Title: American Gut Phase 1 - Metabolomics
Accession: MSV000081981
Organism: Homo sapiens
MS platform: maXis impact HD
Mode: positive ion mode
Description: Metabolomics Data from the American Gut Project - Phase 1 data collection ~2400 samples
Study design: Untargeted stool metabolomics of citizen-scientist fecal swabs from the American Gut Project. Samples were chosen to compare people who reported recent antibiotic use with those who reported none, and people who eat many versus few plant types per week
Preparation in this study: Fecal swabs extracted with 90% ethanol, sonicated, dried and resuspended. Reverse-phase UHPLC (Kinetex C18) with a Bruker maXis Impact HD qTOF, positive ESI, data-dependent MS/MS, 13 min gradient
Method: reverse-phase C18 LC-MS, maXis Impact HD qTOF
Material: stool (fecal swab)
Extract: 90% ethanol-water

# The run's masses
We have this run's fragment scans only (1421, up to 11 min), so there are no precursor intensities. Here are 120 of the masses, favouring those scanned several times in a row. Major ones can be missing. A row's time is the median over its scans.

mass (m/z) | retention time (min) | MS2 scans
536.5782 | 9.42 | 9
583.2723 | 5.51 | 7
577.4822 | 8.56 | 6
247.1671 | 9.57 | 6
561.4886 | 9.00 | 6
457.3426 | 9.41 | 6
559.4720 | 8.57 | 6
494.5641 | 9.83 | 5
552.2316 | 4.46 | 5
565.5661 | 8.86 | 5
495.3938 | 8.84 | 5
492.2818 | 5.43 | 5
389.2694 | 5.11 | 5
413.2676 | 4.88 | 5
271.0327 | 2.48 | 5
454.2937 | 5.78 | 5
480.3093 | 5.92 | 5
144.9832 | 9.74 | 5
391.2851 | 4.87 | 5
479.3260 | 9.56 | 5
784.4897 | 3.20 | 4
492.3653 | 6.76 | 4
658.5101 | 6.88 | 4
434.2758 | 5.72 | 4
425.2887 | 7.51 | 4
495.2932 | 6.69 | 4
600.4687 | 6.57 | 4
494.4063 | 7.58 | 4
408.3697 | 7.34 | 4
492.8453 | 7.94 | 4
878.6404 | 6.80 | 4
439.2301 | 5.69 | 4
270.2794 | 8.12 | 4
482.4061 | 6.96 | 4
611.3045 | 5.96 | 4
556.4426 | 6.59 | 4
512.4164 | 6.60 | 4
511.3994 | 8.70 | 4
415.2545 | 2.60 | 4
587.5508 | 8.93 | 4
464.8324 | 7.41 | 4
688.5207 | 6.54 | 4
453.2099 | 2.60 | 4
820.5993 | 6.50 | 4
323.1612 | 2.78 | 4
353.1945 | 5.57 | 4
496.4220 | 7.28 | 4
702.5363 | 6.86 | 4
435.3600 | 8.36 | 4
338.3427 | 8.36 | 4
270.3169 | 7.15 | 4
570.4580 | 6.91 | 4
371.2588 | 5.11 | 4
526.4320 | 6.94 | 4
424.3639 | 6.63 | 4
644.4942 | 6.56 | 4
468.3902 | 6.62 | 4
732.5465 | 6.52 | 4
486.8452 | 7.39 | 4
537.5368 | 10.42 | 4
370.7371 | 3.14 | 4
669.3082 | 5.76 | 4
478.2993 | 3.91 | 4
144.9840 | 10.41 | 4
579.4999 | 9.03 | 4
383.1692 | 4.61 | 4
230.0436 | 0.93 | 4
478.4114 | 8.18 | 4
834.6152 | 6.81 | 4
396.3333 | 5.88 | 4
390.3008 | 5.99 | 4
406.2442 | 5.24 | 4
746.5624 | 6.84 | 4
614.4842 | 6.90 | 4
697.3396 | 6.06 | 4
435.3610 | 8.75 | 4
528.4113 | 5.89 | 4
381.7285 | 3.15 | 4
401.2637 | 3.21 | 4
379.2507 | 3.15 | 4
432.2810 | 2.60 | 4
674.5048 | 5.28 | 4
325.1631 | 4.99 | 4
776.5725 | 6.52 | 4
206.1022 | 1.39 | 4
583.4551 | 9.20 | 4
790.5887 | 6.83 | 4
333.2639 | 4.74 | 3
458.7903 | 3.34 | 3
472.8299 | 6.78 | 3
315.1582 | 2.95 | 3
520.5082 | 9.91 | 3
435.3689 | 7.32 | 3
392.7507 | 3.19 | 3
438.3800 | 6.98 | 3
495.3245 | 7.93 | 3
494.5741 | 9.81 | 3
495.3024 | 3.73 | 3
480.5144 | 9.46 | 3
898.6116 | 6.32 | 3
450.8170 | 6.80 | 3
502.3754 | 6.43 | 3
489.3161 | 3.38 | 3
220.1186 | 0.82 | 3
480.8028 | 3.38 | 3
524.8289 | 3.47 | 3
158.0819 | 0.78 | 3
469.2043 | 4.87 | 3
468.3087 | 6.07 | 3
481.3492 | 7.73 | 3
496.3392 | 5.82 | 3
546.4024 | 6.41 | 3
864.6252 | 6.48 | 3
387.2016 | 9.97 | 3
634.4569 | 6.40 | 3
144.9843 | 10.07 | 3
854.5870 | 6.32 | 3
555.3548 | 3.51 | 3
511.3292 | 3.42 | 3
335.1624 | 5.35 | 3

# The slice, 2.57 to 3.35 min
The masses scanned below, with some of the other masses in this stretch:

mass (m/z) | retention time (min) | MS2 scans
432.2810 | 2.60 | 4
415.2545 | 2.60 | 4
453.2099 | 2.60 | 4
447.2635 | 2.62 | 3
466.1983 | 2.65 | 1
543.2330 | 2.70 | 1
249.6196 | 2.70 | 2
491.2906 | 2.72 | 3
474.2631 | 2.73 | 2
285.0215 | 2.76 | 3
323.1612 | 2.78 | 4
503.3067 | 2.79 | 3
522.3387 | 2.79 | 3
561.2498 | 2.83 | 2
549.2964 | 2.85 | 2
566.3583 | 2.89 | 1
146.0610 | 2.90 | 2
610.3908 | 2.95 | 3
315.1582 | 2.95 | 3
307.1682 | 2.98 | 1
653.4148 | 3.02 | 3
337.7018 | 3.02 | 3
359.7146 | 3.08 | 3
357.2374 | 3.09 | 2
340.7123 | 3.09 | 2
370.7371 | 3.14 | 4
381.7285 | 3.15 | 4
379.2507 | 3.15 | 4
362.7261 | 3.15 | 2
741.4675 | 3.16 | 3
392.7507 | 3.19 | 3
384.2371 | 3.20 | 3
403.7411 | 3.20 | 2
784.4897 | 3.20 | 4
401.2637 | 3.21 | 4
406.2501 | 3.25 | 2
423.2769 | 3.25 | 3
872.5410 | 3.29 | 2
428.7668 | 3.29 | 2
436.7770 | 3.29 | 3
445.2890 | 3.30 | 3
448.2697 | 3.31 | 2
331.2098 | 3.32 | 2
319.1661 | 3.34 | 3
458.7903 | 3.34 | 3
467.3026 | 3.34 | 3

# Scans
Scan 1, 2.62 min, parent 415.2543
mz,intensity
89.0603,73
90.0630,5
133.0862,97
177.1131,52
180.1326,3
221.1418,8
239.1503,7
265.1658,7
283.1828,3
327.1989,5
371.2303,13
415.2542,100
Likely Nonaethylene glycol, OCCOCCOCCOCCOCCOCCOCCOCCOCCO (C18H38O10, [M+H]+). Likely class: Organooxygen compounds. A better scan would help confirm this.
Possible structures for C18H38O10 [M+H]+ (probability): Nonaethylene glycol, OCCOCCOCCOCCOCCOCCOCCOCCOCCO (0.90) | other (0.10)
Fragment ions: 415.2542 = C18H39O10+ (precursor) | 327.1989 = C14H31O8+ (piece *OCCOCCOCCOCCOCCOCCOCCO) | 89.0603 = C4H9O2+ (piece *CCOCCO)

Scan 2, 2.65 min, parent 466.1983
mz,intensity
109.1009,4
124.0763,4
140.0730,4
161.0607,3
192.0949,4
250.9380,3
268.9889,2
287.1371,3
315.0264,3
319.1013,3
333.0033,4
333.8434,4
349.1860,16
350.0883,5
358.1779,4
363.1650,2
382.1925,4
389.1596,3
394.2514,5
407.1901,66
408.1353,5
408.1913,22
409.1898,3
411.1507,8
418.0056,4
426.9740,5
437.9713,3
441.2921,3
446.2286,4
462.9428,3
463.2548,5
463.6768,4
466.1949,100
Fragments with one fitting formula: 124.0763 C7H10NO+, 109.1009 C8H13+.

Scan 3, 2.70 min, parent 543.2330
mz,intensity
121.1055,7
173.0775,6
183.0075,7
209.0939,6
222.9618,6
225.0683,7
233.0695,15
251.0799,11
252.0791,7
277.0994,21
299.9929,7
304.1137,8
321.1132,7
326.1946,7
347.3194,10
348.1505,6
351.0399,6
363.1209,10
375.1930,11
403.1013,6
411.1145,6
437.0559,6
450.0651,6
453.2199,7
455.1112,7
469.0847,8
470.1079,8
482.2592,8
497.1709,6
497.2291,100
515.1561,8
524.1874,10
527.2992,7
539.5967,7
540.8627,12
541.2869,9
Neutral losses: CH2O2 to 497.2291. Tentative formulas, best first: C28H35N2O9+, score 0.54. The first would be C28H34N2O9 as [M+H]+. If C28H35N2O9+: fragment formulas: 497.2291 C27H33N2O7+, 403.1013 C20H19O9+, 363.1209 C22H19O5+, 326.1946 C17H28NO5+, 321.1132 C20H17O4+, 277.0994 C22H13+, 252.0791 C19H10N+, 251.0799 C15H11N2O2+, 233.0695 C15H9N2O+.

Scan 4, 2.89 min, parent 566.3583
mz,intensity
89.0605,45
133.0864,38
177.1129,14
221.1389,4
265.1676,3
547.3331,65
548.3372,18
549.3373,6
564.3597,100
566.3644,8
Fragments with one fitting formula: 89.0605 C4H9O2+. Often a marker: 89.0605 (polyethylene glycol unit); isomers are possible.

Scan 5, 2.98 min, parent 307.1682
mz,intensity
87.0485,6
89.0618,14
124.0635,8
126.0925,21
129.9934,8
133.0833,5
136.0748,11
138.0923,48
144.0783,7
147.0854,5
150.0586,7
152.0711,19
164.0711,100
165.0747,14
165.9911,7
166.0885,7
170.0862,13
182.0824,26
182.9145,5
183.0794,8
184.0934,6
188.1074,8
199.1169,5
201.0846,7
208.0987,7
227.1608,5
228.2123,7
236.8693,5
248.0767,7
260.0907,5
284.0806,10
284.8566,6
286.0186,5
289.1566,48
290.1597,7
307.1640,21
Neutral losses: H2O to 289.1566.

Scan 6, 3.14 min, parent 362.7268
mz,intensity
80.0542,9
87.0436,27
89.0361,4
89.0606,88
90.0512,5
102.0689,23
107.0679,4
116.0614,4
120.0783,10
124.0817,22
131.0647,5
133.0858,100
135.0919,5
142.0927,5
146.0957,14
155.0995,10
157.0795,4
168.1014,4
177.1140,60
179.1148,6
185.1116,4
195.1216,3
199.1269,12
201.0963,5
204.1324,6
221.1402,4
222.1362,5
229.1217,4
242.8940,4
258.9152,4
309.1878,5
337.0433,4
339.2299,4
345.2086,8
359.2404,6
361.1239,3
Fragments with one fitting formula: 146.0957 C10H12N+, 87.0436 C4H7O2+.

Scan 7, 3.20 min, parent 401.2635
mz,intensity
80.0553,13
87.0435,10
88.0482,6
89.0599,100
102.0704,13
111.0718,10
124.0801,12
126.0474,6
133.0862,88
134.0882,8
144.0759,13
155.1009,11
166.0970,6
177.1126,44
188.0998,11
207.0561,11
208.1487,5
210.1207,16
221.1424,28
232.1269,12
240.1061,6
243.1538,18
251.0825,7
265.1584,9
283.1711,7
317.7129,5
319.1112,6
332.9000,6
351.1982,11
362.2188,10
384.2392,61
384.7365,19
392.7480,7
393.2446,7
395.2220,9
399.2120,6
Best ion formula, uncertain: C20H37N2O6+. A better scan would help confirm this.
Fragment ions: 384.2392 = C20H34NO6+ (loss of NH3) | 177.1126 = C8H17O4+ | 89.0599 = C4H9O2+ | 87.0435 = C4H7O2+

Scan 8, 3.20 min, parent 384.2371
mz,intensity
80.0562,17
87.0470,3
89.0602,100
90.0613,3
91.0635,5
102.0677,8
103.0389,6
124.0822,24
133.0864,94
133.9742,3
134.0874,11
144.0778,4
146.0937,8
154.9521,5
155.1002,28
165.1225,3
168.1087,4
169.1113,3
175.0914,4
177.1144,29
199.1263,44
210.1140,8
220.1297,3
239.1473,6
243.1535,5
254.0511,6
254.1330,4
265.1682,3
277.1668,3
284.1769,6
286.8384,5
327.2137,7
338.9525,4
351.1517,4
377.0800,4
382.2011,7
Best ion formula, uncertain: C20H34NO6+. A better scan would help confirm this.
Fragment ions: 239.1473 = C10H23O6+ (loss of C10H11N) | 177.1144 = C11H15NO+• | 103.0389 = C4H7O3+ | 89.0602 = C4H9O2+

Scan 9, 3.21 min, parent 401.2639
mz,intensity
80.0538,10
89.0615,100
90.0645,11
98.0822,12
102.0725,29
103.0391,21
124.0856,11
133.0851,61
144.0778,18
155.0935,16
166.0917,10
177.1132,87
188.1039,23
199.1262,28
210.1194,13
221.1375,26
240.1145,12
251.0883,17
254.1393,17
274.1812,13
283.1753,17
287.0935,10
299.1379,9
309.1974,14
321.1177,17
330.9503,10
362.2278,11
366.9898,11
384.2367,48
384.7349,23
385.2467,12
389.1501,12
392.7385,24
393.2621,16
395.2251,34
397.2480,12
Best ion formula, uncertain: C20H37N2O6+. A better scan would help confirm this. Some main peaks are unassigned, so the spectrum may be mixed.

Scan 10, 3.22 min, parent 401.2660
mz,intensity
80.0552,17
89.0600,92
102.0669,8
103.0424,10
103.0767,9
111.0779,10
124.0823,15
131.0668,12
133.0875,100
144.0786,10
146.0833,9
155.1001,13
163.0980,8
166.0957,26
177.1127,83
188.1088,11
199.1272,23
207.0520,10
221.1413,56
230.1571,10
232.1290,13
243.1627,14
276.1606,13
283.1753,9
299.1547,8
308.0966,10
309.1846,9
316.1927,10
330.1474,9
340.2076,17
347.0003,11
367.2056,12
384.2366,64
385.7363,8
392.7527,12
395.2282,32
Best ion formula, uncertain: C20H37N2O6+. A better scan would help confirm this.
Fragment ions: 384.2366 = C20H34NO6+ (loss of NH3) | 221.1413 = C13H19NO2+• | 207.0520 = C10H9NO4+• | 177.1127 = C8H17O4+ | 103.0424 = C7H5N+• | 89.0600 = C4H9O2+

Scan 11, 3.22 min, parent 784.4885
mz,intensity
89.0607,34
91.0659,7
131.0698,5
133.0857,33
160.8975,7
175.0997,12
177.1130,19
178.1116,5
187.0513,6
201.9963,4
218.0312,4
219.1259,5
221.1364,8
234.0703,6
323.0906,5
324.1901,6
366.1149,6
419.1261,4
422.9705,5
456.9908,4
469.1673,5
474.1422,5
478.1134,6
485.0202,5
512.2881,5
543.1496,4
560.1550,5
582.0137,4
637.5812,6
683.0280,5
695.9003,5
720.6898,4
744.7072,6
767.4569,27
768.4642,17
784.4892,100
Best ion formula, uncertain: C34H74NO18+.

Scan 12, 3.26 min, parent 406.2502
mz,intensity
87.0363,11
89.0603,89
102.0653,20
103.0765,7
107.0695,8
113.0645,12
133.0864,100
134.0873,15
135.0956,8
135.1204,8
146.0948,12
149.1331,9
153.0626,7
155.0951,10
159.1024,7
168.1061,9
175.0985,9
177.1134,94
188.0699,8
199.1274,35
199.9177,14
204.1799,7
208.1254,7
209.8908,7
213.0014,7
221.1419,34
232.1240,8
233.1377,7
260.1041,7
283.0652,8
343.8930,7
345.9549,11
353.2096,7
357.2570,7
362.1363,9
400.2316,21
Fragments with one fitting formula: 149.1331 C11H17+, 107.0695 C4H11O3+, 102.0653 C3H8N3O+, 89.0603 C4H9O2+. Often a marker: 89.0603 (polyethylene glycol unit); isomers are possible.

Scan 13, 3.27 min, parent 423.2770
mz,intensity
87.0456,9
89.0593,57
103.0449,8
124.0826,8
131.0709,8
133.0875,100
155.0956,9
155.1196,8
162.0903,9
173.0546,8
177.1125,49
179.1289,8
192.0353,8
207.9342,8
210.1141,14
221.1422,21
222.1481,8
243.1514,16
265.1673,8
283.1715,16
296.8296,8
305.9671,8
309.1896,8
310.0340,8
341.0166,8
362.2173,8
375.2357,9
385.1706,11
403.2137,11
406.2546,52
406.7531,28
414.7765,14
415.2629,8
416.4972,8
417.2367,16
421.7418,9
Fragments with one fitting formula: 173.0546 C6H9N2O4+, 131.0709 C6H11O3+, 89.0593 C4H9O2+. Often a marker: 89.0593 (polyethylene glycol unit); isomers are possible.

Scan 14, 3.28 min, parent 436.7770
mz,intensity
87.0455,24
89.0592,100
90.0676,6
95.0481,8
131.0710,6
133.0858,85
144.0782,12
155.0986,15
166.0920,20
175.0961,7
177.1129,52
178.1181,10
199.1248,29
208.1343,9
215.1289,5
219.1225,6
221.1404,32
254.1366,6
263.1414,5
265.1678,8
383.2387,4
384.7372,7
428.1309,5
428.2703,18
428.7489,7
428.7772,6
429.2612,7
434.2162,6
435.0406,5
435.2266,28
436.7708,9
Fragments with one fitting formula: 131.0710 C6H11O3+, 89.0592 C4H9O2+. Often a marker: 89.0592 (polyethylene glycol unit); isomers are possible.

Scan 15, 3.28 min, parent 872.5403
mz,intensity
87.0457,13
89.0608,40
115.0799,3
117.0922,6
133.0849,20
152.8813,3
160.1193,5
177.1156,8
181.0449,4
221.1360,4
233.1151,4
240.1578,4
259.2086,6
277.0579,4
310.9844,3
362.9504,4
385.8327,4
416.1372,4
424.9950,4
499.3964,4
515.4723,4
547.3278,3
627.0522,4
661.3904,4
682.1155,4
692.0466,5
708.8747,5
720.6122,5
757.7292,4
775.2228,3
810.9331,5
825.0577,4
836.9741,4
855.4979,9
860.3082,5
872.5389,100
Best ion formula, uncertain: C38H82NO20+.

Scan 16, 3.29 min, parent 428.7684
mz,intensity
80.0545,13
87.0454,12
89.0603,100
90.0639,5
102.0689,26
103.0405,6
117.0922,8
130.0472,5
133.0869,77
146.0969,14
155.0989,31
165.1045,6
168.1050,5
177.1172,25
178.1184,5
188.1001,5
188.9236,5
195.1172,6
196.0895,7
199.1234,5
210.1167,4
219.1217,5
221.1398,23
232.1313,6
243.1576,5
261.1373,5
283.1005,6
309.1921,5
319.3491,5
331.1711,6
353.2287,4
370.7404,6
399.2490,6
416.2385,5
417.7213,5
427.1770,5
Fragments with one fitting formula: 146.0969 C10H12N+, 89.0603 C4H9O2+. Often a marker: 89.0603 (polyethylene glycol unit); isomers are possible.

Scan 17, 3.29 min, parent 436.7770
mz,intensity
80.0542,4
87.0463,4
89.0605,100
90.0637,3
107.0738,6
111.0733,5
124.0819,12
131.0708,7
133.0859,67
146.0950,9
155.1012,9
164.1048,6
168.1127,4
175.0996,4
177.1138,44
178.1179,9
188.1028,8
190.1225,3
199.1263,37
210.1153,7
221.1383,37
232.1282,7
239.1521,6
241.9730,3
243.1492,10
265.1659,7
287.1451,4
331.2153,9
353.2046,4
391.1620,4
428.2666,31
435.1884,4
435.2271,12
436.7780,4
Fragments with one fitting formula: 131.0708 C6H11O3+, 89.0605 C4H9O2+. Often a marker: 89.0605 (polyethylene glycol unit); isomers are possible.

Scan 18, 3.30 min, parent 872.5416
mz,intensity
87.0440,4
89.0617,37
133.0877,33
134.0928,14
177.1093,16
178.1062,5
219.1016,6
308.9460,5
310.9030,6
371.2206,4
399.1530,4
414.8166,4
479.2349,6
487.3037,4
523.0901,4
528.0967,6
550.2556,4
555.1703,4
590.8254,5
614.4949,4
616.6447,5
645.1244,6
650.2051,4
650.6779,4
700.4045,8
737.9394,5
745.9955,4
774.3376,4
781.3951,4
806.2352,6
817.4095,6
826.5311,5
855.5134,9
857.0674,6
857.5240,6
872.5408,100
Best ion formula, uncertain: C38H82NO20+.

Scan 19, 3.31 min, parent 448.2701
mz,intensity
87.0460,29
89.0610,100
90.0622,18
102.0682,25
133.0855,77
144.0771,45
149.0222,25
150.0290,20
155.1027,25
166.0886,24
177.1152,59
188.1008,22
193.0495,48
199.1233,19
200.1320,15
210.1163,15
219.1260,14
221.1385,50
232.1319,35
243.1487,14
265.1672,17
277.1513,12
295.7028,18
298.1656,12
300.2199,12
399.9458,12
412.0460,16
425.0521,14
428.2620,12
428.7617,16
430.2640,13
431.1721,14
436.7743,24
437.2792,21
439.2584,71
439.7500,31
Neutral losses: HF to 428.2620. Fragments with one fitting formula: 150.0290 C6H4N3O2+.

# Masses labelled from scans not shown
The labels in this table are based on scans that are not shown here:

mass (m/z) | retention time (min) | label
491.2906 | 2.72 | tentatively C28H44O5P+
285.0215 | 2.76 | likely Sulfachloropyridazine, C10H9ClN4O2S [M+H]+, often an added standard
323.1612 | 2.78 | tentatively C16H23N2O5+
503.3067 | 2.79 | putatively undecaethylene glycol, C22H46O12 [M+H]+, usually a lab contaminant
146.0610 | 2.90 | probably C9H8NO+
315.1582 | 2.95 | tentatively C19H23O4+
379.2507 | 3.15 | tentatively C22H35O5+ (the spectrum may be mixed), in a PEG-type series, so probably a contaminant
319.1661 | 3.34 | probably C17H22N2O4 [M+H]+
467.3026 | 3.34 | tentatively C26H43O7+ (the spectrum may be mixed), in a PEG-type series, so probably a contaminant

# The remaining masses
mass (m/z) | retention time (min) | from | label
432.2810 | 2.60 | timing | probably [M+NH4]+ of the molecule that gives 415.2545 (likely Nonaethylene glycol), usually a lab contaminant
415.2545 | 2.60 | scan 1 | likely Nonaethylene glycol, C18H38O10 [M+H]+, usually a lab contaminant
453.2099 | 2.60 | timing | probably [M+K]+ of the molecule that gives 415.2545 (likely Nonaethylene glycol), usually a lab contaminant
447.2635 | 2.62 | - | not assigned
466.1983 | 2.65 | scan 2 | not assigned
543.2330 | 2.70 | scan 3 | not assigned
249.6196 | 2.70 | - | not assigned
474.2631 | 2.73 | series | likely an ethoxylated polymer, one of a series with steps of C2H4O
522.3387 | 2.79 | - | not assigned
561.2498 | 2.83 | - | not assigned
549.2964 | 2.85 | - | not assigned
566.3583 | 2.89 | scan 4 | not assigned
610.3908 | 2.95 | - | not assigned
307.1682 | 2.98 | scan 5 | not assigned
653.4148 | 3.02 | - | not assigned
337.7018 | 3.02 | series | likely an ethoxylated polymer, one of a series with steps of C2H4O
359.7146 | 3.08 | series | likely an ethoxylated polymer, one of a series with steps of C2H4O
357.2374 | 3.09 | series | likely an ethoxylated polymer, one of a series with steps of C2H4O
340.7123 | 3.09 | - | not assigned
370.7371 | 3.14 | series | likely an ethoxylated polymer, one of a series with steps of C2H4O
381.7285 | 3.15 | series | likely an ethoxylated polymer, one of a series with steps of C2H4O
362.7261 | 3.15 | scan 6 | not assigned
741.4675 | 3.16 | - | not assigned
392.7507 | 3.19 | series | likely an ethoxylated polymer, one of a series with steps of C2H4O
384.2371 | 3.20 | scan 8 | tentatively C20H34NO6+
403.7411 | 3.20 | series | likely an ethoxylated polymer, one of a series with steps of C2H4O
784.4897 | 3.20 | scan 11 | tentatively C34H74NO18+, in a PEG-type series, so probably a contaminant
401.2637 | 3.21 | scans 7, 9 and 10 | tentatively C20H37N2O6+
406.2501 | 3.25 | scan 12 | not assigned
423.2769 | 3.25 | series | likely an ethoxylated polymer, one of a series with steps of C2H4O
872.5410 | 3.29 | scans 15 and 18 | tentatively C38H82NO20+, in a PEG-type series, so probably a contaminant
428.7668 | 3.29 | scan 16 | not assigned
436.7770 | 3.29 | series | likely an ethoxylated polymer, one of a series with steps of C2H4O
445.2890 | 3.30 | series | likely an ethoxylated polymer, one of a series with steps of C2H4O
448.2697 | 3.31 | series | likely an ethoxylated polymer, one of a series with steps of C2H4O
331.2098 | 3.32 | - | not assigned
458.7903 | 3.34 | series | likely an ethoxylated polymer, one of a series with steps of C2H4O

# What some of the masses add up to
- At 2.60 min, 3 masses probably come from one molecule, likely Nonaethylene glycol (C18H38O10), usually a lab contaminant: 415.2545 [M+H]+, 432.2810 [M+NH4]+ and 453.2099 [M+K]+.